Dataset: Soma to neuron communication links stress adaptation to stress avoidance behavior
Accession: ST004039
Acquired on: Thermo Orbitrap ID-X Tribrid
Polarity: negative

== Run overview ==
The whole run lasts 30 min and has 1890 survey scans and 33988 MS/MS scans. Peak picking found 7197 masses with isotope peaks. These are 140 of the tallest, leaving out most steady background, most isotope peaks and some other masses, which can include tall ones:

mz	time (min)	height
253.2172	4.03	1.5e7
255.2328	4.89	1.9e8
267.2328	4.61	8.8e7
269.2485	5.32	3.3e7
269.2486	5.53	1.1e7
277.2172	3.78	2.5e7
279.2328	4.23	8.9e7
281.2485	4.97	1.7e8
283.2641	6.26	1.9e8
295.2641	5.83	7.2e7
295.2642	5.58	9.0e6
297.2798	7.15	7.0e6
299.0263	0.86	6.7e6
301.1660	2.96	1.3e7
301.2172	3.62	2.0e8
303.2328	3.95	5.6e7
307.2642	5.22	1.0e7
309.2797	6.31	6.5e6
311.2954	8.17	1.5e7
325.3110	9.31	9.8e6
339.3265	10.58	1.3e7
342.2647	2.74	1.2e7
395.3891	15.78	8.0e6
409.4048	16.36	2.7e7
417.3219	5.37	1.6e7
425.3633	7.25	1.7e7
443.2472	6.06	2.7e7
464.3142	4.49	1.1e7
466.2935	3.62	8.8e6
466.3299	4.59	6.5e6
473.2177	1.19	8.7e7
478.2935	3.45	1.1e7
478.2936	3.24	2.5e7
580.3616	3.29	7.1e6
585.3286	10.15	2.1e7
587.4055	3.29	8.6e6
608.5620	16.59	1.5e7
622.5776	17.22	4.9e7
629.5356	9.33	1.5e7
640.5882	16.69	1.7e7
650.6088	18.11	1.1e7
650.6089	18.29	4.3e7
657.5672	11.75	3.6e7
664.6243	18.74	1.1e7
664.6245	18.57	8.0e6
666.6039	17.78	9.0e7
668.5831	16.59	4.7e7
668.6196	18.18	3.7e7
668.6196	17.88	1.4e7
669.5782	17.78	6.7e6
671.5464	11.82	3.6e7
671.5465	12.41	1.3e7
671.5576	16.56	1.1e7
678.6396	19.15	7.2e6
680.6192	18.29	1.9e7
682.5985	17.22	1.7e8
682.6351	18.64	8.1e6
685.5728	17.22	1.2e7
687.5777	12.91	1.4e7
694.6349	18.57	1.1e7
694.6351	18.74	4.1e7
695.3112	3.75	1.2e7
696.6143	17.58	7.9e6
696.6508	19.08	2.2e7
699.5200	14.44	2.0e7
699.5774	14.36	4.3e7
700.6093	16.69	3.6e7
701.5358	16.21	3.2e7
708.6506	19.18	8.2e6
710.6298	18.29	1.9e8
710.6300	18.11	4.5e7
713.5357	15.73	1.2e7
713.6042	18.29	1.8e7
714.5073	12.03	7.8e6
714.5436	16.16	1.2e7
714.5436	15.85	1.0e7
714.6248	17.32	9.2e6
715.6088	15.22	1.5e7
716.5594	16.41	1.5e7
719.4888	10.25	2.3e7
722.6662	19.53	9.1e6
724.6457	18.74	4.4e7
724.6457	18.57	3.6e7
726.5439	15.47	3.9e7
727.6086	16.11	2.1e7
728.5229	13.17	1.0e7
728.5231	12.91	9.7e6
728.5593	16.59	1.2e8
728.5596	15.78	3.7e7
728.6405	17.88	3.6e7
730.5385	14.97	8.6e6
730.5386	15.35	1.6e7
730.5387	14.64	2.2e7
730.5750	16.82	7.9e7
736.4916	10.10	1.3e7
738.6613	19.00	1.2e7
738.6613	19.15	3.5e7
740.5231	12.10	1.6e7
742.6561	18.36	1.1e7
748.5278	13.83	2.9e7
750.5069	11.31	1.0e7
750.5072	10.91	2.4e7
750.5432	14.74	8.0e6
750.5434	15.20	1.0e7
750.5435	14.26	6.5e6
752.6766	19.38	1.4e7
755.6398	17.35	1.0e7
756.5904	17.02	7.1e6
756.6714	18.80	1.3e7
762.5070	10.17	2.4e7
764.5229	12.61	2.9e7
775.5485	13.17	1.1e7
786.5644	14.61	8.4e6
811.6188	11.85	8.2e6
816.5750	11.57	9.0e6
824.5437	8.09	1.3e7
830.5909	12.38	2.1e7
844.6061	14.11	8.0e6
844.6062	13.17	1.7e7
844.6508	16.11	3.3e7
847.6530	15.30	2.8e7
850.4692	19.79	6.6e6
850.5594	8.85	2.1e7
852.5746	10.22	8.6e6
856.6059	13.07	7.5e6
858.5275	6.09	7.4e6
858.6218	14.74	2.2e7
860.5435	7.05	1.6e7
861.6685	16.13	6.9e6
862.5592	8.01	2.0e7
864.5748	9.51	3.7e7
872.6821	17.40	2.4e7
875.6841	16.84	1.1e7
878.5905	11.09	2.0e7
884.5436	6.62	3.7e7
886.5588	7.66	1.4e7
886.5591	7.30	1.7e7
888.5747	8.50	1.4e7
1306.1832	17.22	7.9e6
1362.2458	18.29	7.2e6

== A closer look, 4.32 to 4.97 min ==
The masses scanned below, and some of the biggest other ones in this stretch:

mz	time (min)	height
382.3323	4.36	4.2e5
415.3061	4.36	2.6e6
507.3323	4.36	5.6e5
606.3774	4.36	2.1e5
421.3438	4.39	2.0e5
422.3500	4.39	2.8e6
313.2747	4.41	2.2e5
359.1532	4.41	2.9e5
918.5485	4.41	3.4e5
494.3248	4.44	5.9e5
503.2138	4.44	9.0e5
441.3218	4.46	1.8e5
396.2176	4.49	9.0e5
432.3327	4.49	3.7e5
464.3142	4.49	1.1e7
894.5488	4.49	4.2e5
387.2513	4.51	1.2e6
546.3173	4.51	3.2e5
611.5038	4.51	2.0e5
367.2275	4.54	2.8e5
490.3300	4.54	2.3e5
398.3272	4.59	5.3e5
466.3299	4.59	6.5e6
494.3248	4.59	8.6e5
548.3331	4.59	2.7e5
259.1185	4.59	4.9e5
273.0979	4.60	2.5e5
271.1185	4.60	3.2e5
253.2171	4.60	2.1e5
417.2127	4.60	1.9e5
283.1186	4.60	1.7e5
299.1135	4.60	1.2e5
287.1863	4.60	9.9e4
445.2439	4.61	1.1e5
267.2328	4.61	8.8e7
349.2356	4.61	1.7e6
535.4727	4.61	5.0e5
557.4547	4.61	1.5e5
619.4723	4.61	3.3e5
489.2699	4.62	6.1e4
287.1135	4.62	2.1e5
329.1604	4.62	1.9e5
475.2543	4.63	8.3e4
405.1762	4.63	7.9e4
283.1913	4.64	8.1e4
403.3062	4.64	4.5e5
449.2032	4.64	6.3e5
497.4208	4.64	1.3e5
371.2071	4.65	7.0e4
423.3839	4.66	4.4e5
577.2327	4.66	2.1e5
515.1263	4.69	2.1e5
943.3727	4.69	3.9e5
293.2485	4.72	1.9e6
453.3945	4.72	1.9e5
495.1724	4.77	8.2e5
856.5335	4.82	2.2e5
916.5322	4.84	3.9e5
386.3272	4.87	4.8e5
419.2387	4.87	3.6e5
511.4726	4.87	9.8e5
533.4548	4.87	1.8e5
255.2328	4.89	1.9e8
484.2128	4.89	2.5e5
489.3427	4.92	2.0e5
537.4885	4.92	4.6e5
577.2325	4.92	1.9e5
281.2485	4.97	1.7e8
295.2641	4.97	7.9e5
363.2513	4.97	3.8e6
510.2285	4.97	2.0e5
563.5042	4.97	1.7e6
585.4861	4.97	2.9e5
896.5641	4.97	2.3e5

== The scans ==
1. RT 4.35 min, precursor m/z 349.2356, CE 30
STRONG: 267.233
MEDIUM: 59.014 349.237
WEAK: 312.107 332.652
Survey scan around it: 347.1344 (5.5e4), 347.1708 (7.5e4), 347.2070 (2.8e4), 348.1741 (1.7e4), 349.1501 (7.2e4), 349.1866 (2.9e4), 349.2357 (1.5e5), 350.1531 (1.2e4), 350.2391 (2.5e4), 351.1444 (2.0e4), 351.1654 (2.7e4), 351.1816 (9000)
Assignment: The ion is C19H34NaO4-. Another ion of the same compound would help confirm this.
Fragment ions: m/z 59.014 C2H3O2-; m/z 267.233 C17H31O2-; m/z 349.237 precursor

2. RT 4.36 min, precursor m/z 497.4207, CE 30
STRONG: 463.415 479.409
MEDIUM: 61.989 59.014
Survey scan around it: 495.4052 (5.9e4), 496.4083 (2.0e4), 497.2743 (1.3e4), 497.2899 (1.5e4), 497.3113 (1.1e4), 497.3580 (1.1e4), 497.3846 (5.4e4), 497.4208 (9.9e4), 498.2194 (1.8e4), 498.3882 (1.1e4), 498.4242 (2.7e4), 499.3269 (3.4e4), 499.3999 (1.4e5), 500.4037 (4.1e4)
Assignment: The ion is C30H57O5-. The spectrum may be mixed.

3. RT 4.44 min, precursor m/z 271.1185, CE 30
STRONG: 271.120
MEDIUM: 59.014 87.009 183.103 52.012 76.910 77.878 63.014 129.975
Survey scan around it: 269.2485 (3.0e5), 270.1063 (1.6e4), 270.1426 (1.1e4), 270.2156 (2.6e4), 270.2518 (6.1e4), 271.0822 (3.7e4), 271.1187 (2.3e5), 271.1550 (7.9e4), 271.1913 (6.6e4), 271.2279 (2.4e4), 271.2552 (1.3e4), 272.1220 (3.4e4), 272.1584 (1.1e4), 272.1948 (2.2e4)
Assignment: Ion formula probably C13H19O6-.

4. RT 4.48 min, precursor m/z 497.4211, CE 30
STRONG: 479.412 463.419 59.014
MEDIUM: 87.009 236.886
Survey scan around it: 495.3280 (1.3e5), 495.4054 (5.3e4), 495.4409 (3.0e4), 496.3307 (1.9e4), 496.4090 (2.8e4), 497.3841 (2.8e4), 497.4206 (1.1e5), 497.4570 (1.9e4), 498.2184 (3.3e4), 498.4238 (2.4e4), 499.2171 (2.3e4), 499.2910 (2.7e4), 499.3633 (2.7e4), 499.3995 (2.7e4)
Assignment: Ion formula probably C30H57O5-.
Fragment ions: m/z 59.014 C2H3O2-; m/z 87.009 C3H3O3-; m/z 479.412 C30H55O4-

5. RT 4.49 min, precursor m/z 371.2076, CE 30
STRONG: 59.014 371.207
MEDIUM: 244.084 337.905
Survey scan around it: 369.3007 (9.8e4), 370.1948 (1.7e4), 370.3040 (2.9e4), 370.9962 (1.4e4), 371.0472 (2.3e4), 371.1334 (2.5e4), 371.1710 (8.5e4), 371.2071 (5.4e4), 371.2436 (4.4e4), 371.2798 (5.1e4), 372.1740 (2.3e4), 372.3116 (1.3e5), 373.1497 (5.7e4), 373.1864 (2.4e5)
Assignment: The ion is C19H31O7-. This scan alone may not settle the call. The spectrum may be mixed.
Fragment ions: m/z 59.014 C2H3O2-; m/z 371.207 precursor

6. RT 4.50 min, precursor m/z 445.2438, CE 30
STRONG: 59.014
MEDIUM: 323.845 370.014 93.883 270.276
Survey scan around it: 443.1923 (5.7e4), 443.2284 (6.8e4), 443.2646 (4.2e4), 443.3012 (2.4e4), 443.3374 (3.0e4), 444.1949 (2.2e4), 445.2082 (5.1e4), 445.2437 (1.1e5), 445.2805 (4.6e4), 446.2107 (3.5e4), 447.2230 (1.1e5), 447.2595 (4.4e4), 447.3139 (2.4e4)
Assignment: Ion formula probably C22H37O9-. This scan alone may not settle the call. Much of the strong signal is not assigned to this ion.

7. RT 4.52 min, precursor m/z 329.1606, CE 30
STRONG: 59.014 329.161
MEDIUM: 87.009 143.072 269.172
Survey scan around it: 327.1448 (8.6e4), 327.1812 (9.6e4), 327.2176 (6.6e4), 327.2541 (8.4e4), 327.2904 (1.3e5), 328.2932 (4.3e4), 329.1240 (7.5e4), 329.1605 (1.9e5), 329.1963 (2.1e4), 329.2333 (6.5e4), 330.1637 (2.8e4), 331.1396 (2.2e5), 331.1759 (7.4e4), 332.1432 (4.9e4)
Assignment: The ion is C16H25O7-. This scan alone may not settle the call.
Fragment ions: m/z 59.014 C2H3O2-; m/z 87.009 C3H3O3-; m/z 143.072 C7H11O3-; m/z 329.161 precursor

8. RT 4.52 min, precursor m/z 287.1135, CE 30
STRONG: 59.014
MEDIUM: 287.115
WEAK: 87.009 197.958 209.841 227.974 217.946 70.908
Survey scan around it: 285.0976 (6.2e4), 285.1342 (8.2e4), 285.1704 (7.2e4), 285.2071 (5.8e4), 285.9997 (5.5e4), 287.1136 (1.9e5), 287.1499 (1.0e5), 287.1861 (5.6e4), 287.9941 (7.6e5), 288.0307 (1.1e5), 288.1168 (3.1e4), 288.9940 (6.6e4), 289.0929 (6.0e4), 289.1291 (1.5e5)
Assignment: Ion formula probably C13H19O7-.
Fragment ions: m/z 59.014 C2H3O2-; m/z 87.009 C3H3O3-; m/z 287.115 precursor

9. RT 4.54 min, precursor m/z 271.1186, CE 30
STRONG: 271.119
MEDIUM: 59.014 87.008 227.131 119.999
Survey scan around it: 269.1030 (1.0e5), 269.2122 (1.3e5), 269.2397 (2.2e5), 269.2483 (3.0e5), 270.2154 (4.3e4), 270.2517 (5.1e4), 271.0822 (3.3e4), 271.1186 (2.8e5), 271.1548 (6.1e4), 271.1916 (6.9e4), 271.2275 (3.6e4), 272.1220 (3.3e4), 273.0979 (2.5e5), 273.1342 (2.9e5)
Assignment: Ion formula probably C13H19O6-.
Fragment ions: m/z 59.014 C2H3O2-; m/z 87.008 C3H3O3-; m/z 271.119 precursor

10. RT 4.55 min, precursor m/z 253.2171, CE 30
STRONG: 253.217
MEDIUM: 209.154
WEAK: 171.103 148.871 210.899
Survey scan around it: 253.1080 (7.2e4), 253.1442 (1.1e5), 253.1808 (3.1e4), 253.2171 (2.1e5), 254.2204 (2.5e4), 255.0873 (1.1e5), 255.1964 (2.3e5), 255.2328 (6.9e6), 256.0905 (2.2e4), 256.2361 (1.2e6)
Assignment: Likely formula C16H30O2 ([M-H]-, ion C16H29O2-). The spectrum may be mixed.
Fragment ions: m/z 209.154 C13H21O2-; m/z 253.217 precursor

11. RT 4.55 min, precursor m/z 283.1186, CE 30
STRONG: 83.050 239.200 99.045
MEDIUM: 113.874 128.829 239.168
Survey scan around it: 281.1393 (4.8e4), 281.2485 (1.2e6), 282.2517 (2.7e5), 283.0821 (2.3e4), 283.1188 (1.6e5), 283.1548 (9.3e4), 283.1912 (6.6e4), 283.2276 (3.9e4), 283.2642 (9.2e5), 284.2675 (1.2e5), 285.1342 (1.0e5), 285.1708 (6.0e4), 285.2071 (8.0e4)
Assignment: Ion formula probably C14H19O6-. This scan alone may not settle the call. The spectrum may be mixed.

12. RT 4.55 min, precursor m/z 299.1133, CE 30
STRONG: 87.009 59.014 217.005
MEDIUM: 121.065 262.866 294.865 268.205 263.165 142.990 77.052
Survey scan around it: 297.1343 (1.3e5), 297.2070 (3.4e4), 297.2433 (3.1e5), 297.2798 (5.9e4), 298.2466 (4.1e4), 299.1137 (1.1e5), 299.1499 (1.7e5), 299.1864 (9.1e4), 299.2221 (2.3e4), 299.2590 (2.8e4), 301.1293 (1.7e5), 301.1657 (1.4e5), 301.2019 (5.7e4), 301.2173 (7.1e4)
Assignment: Ion formula probably C14H19O7-. The spectrum may be mixed.

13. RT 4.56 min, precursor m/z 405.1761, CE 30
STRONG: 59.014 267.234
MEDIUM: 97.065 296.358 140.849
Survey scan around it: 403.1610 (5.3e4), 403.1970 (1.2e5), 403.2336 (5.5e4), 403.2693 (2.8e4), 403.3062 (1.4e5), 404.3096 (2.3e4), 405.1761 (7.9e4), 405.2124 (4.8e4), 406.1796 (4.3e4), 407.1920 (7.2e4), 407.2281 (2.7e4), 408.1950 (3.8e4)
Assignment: No formula scored well. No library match.

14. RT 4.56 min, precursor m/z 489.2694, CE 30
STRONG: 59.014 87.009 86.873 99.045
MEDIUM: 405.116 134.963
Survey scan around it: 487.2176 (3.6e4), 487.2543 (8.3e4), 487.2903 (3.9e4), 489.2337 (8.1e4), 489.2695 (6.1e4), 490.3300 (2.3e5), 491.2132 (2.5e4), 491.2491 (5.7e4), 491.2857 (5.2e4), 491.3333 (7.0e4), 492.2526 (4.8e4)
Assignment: Ion formula probably C24H41O10-. Another ion of the same compound would help confirm this. The spectrum may be mixed.
Fragment ions: m/z 59.014 C2H3O2-; m/z 87.009 C3H3O3-; m/z 99.045 C5H7O2-

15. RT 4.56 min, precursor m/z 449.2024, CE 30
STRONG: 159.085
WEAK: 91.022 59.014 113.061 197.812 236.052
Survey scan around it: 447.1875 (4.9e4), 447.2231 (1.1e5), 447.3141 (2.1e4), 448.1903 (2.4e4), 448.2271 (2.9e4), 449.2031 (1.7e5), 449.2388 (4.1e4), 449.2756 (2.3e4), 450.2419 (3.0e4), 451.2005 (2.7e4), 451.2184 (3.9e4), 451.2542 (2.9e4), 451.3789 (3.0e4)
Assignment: Ion formula probably C20H33O11-. Another ion of the same compound would help confirm this. Much of the strong signal is not assigned to this ion.

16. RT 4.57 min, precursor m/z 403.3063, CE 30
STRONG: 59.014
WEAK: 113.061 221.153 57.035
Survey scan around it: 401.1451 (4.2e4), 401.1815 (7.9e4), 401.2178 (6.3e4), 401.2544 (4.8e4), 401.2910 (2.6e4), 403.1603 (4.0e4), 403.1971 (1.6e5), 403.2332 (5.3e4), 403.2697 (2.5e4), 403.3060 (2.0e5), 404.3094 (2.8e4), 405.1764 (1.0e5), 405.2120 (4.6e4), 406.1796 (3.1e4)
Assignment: Ion formula probably C22H43O6-. The spectrum may be mixed.
Fragment ions: m/z 57.035 C3H5O-; m/z 59.014 C2H3O2-; m/z 113.061 C6H9O2-

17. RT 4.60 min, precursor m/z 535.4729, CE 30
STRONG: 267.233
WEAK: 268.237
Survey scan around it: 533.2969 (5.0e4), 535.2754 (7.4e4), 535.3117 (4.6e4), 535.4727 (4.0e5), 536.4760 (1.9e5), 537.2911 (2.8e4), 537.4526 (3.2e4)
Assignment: The ion is C34H63O4-. Likely class: Fatty Acyls.
Fragment ions: m/z 267.233 C17H31O2-

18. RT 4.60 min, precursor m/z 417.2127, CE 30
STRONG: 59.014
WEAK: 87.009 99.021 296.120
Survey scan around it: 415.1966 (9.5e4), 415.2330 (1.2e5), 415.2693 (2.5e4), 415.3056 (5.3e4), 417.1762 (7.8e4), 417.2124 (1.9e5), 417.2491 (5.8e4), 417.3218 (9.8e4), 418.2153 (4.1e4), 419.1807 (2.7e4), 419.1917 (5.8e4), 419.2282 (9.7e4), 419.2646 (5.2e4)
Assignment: Ion formula probably C20H33O9-. The spectrum may be mixed.
Fragment ions: m/z 59.014 C2H3O2-; m/z 87.009 C3H3O3-

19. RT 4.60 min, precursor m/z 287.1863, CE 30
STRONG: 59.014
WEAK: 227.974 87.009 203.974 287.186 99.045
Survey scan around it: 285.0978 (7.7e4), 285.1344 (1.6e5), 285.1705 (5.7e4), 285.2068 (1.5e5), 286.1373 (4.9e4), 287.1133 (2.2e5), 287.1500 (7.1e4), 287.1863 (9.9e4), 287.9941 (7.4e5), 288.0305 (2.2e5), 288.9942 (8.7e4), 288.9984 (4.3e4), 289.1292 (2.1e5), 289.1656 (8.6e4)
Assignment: The ion is C15H27O5-. This scan alone may not settle the call. The spectrum may be mixed.
Fragment ions: m/z 59.014 C2H3O2-; m/z 87.009 C3H3O3-; m/z 99.045 C5H7O2-; m/z 287.186 precursor

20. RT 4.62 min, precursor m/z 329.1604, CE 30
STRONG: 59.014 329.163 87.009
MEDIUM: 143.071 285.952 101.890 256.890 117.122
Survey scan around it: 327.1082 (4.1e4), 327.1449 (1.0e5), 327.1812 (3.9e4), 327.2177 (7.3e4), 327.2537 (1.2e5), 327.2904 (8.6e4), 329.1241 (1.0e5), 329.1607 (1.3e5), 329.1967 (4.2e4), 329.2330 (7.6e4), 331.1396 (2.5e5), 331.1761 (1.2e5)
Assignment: Candidate ion formulas, none certain: C16H25O7- 0.56. If C16H25O7-: fragment formulas: 143.071 C7H11O3-, 87.009 C3H3O3-, 59.014 C2H3O2-. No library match. The spectrum may be mixed.

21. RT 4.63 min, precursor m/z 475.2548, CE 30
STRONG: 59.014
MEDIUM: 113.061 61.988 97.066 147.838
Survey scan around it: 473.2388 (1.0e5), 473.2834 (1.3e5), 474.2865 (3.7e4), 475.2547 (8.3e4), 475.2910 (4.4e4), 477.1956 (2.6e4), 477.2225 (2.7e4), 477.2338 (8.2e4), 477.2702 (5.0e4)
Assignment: Ion formula probably C23H39O10-. This scan alone may not settle the call.
Fragment ions: m/z 59.014 C2H3O2-; m/z 97.066 C6H9O-; m/z 113.061 C6H9O2-

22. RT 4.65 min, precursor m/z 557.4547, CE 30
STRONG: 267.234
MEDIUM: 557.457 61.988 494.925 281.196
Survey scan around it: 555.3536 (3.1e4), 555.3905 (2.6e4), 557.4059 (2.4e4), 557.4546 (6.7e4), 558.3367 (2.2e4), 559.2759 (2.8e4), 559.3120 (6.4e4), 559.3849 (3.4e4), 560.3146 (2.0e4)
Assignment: The ion is C34H62NaO4-. Another ion of the same compound would help confirm this.

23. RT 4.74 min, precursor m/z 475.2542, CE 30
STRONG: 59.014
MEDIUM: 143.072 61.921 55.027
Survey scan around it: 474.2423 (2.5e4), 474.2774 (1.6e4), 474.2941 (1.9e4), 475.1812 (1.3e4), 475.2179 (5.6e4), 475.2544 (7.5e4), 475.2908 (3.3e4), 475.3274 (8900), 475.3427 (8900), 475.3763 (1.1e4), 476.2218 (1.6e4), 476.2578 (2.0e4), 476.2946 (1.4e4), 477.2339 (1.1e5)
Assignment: Ion formula probably C23H39O10-. Another ion of the same compound would help confirm this. The spectrum may be mixed.
Fragment ions: m/z 59.014 C2H3O2-; m/z 143.072 C7H11O3-

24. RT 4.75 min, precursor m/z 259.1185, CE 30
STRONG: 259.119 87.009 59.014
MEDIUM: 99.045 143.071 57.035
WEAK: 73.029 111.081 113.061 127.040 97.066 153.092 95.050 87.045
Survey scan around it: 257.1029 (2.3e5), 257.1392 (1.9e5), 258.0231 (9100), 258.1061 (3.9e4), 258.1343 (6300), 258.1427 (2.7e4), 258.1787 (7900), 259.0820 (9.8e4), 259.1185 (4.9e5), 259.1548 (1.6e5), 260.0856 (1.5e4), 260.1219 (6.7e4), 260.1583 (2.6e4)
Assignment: The ion is C12H19O6-.
Fragment ions: m/z 57.035 C3H5O-; m/z 59.014 C2H3O2-; m/z 73.029 C3H5O2-; m/z 87.009 C3H3O3-; m/z 87.045 C4H7O2-; m/z 95.050 C6H7O-; m/z 97.066 C6H9O-; m/z 99.045 C5H7O2-; m/z 111.081 C7H11O-; m/z 113.061 C6H9O2-; m/z 127.040 C6H7O3-; m/z 143.071 C7H11O3-; m/z 153.092 C9H13O2-; m/z 259.119 precursor

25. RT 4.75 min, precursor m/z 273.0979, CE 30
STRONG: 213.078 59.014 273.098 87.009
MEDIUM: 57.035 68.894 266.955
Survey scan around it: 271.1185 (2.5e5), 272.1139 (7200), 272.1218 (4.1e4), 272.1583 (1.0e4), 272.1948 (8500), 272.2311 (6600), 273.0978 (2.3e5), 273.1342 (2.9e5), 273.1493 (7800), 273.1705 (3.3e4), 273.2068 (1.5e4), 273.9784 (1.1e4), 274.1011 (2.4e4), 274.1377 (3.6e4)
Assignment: The ion is C12H17O7-.
Fragment ions: m/z 57.035 C3H5O-; m/z 59.014 C2H3O2-; m/z 87.009 C3H3O3-; m/z 213.078 C10H13O5-; m/z 273.098 precursor

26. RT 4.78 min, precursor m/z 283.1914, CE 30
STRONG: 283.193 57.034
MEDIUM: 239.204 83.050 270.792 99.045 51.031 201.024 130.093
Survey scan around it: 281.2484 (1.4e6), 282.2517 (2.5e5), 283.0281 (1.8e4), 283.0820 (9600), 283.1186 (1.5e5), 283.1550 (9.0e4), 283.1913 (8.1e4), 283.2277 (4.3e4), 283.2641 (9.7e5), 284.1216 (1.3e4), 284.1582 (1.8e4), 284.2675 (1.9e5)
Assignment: Ion formula probably C16H27O4-. The spectrum may be mixed.

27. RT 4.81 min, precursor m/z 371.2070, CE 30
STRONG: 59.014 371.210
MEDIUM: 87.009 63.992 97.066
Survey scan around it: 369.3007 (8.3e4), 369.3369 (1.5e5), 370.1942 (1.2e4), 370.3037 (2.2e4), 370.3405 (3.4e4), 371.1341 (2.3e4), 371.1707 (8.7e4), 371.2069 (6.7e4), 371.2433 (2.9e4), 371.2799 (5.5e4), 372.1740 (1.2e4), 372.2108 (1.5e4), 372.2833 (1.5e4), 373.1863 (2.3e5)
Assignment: The ion is C19H31O7-.
Fragment ions: m/z 59.014 C2H3O2-; m/z 87.009 C3H3O3-; m/z 97.066 C6H9O-; m/z 371.210 precursor

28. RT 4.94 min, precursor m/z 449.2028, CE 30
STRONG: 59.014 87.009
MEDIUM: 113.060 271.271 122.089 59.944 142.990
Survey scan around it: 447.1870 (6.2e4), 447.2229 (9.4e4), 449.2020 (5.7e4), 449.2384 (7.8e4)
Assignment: Ion formula probably C20H33O11-. This scan alone may not settle the call. The spectrum may be mixed.
Fragment ions: m/z 59.014 C2H3O2-; m/z 87.009 C3H3O3-; m/z 113.060 C6H9O2-

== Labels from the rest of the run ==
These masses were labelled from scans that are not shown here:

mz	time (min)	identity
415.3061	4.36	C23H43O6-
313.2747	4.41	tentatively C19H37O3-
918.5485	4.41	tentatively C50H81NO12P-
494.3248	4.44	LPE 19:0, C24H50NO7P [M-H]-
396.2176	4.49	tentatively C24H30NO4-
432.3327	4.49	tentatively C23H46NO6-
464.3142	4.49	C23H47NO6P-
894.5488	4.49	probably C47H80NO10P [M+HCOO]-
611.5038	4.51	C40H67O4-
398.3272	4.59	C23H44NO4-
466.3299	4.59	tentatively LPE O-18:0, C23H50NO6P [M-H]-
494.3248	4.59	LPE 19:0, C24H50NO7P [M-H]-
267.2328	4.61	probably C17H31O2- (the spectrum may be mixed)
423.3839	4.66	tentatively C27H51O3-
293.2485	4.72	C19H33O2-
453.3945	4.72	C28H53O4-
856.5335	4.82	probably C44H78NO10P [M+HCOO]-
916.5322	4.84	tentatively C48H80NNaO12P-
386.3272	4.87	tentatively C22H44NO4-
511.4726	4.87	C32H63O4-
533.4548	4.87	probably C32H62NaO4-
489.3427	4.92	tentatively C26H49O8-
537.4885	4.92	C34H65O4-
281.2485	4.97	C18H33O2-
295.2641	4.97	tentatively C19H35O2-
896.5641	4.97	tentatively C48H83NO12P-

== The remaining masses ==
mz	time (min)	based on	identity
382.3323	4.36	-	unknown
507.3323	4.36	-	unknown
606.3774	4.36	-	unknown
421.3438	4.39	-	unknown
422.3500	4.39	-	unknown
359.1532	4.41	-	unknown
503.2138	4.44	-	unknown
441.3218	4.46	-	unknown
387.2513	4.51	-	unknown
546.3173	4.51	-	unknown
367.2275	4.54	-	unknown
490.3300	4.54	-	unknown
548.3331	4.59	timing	probably [M-H+CH3COONa]- of the molecule that gives 466.3299 (tentatively LPE O-18:0)
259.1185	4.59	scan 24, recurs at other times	C12H19O6- (perhaps background, or a peak's tail)
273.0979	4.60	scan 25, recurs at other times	C12H17O7- (perhaps background, or a peak's tail)
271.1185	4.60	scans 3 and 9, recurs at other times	tentatively C13H19O6- (perhaps background, or a peak's tail)
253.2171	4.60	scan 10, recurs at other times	probably C16H30O2 [M-H]- (the spectrum may be mixed) (perhaps background, or a peak's tail)
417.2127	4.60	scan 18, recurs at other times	tentatively C20H33O9- (the spectrum may be mixed) (perhaps background, or a peak's tail)
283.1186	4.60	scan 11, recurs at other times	tentatively C14H19O6- (the spectrum may be mixed) (perhaps background, or a peak's tail)
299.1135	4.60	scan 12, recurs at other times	tentatively C14H19O7- (the spectrum may be mixed) (perhaps background, or a peak's tail)
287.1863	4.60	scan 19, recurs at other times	probably C15H27O5- (the spectrum may be mixed) (perhaps background, or a peak's tail)
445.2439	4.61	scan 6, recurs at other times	tentatively C22H37O9- (the spectrum may be mixed) (perhaps background, or a peak's tail)
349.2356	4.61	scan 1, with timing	probably [M-H+CH3COONa]- of the molecule that gives 267.2328 (C17H32O2)
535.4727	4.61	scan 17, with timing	probably [2M-H]- of the molecule that gives 267.2328 (C17H32O2)
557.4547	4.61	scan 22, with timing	probably [2M+Na-2H]- of the molecule that gives 267.2328 (C17H32O2)
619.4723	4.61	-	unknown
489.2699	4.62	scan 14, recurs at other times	tentatively C24H41O10- (the spectrum may be mixed) (perhaps background, or a peak's tail)
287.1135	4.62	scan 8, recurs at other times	tentatively C13H19O7- (perhaps background, or a peak's tail)
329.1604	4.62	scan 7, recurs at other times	probably C16H25O7- (perhaps background, or a peak's tail)
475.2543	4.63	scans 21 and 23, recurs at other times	tentatively C23H39O10- (perhaps background, or a peak's tail)
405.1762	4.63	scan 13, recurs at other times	unknown (perhaps background, or a peak's tail)
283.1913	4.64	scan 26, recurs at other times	tentatively C16H27O4- (the spectrum may be mixed) (perhaps background, or a peak's tail)
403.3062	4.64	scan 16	tentatively C22H43O6- (the spectrum may be mixed)
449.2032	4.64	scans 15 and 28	tentatively C20H33O11- (the spectrum may be mixed)
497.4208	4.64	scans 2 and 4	probably C30H57O5- (the spectrum may be mixed)
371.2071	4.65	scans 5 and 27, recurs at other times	probably C19H31O7- (the spectrum may be mixed) (perhaps background, or a peak's tail)
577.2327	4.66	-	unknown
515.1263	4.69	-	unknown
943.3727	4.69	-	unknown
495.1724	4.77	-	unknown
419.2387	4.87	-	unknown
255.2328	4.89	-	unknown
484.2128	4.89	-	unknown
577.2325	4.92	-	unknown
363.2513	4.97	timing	probably [M-H+CH3COONa]- of the molecule that gives 281.2485 (C18H34O2)
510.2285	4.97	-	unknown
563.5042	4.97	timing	probably [2M-H]- of the molecule that gives 281.2485 (C18H34O2)
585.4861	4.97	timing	probably [2M+Na-2H]- of the molecule that gives 281.2485 (C18H34O2)

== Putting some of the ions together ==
- At 4.59 min, 2 masses probably come from one molecule, tentatively LPE O-18:0 (C23H50NO6P): 466.3299 [M-H]- and 548.3331 [M-H+CH3COONa]-.
- At 4.61 min, 4 masses probably come from one molecule, C17H32O2: 267.2328 [M-H]-, 349.2356 [M-H+CH3COONa]-, 535.4727 [2M-H]- and 557.4547 [2M+Na-2H]-.
- At 4.97 min, 4 masses probably come from one molecule, C18H34O2: 281.2485 [M-H]-, 363.2513 [M-H+CH3COONa]-, 563.5042 [2M-H]- and 585.4861 [2M+Na-2H]-.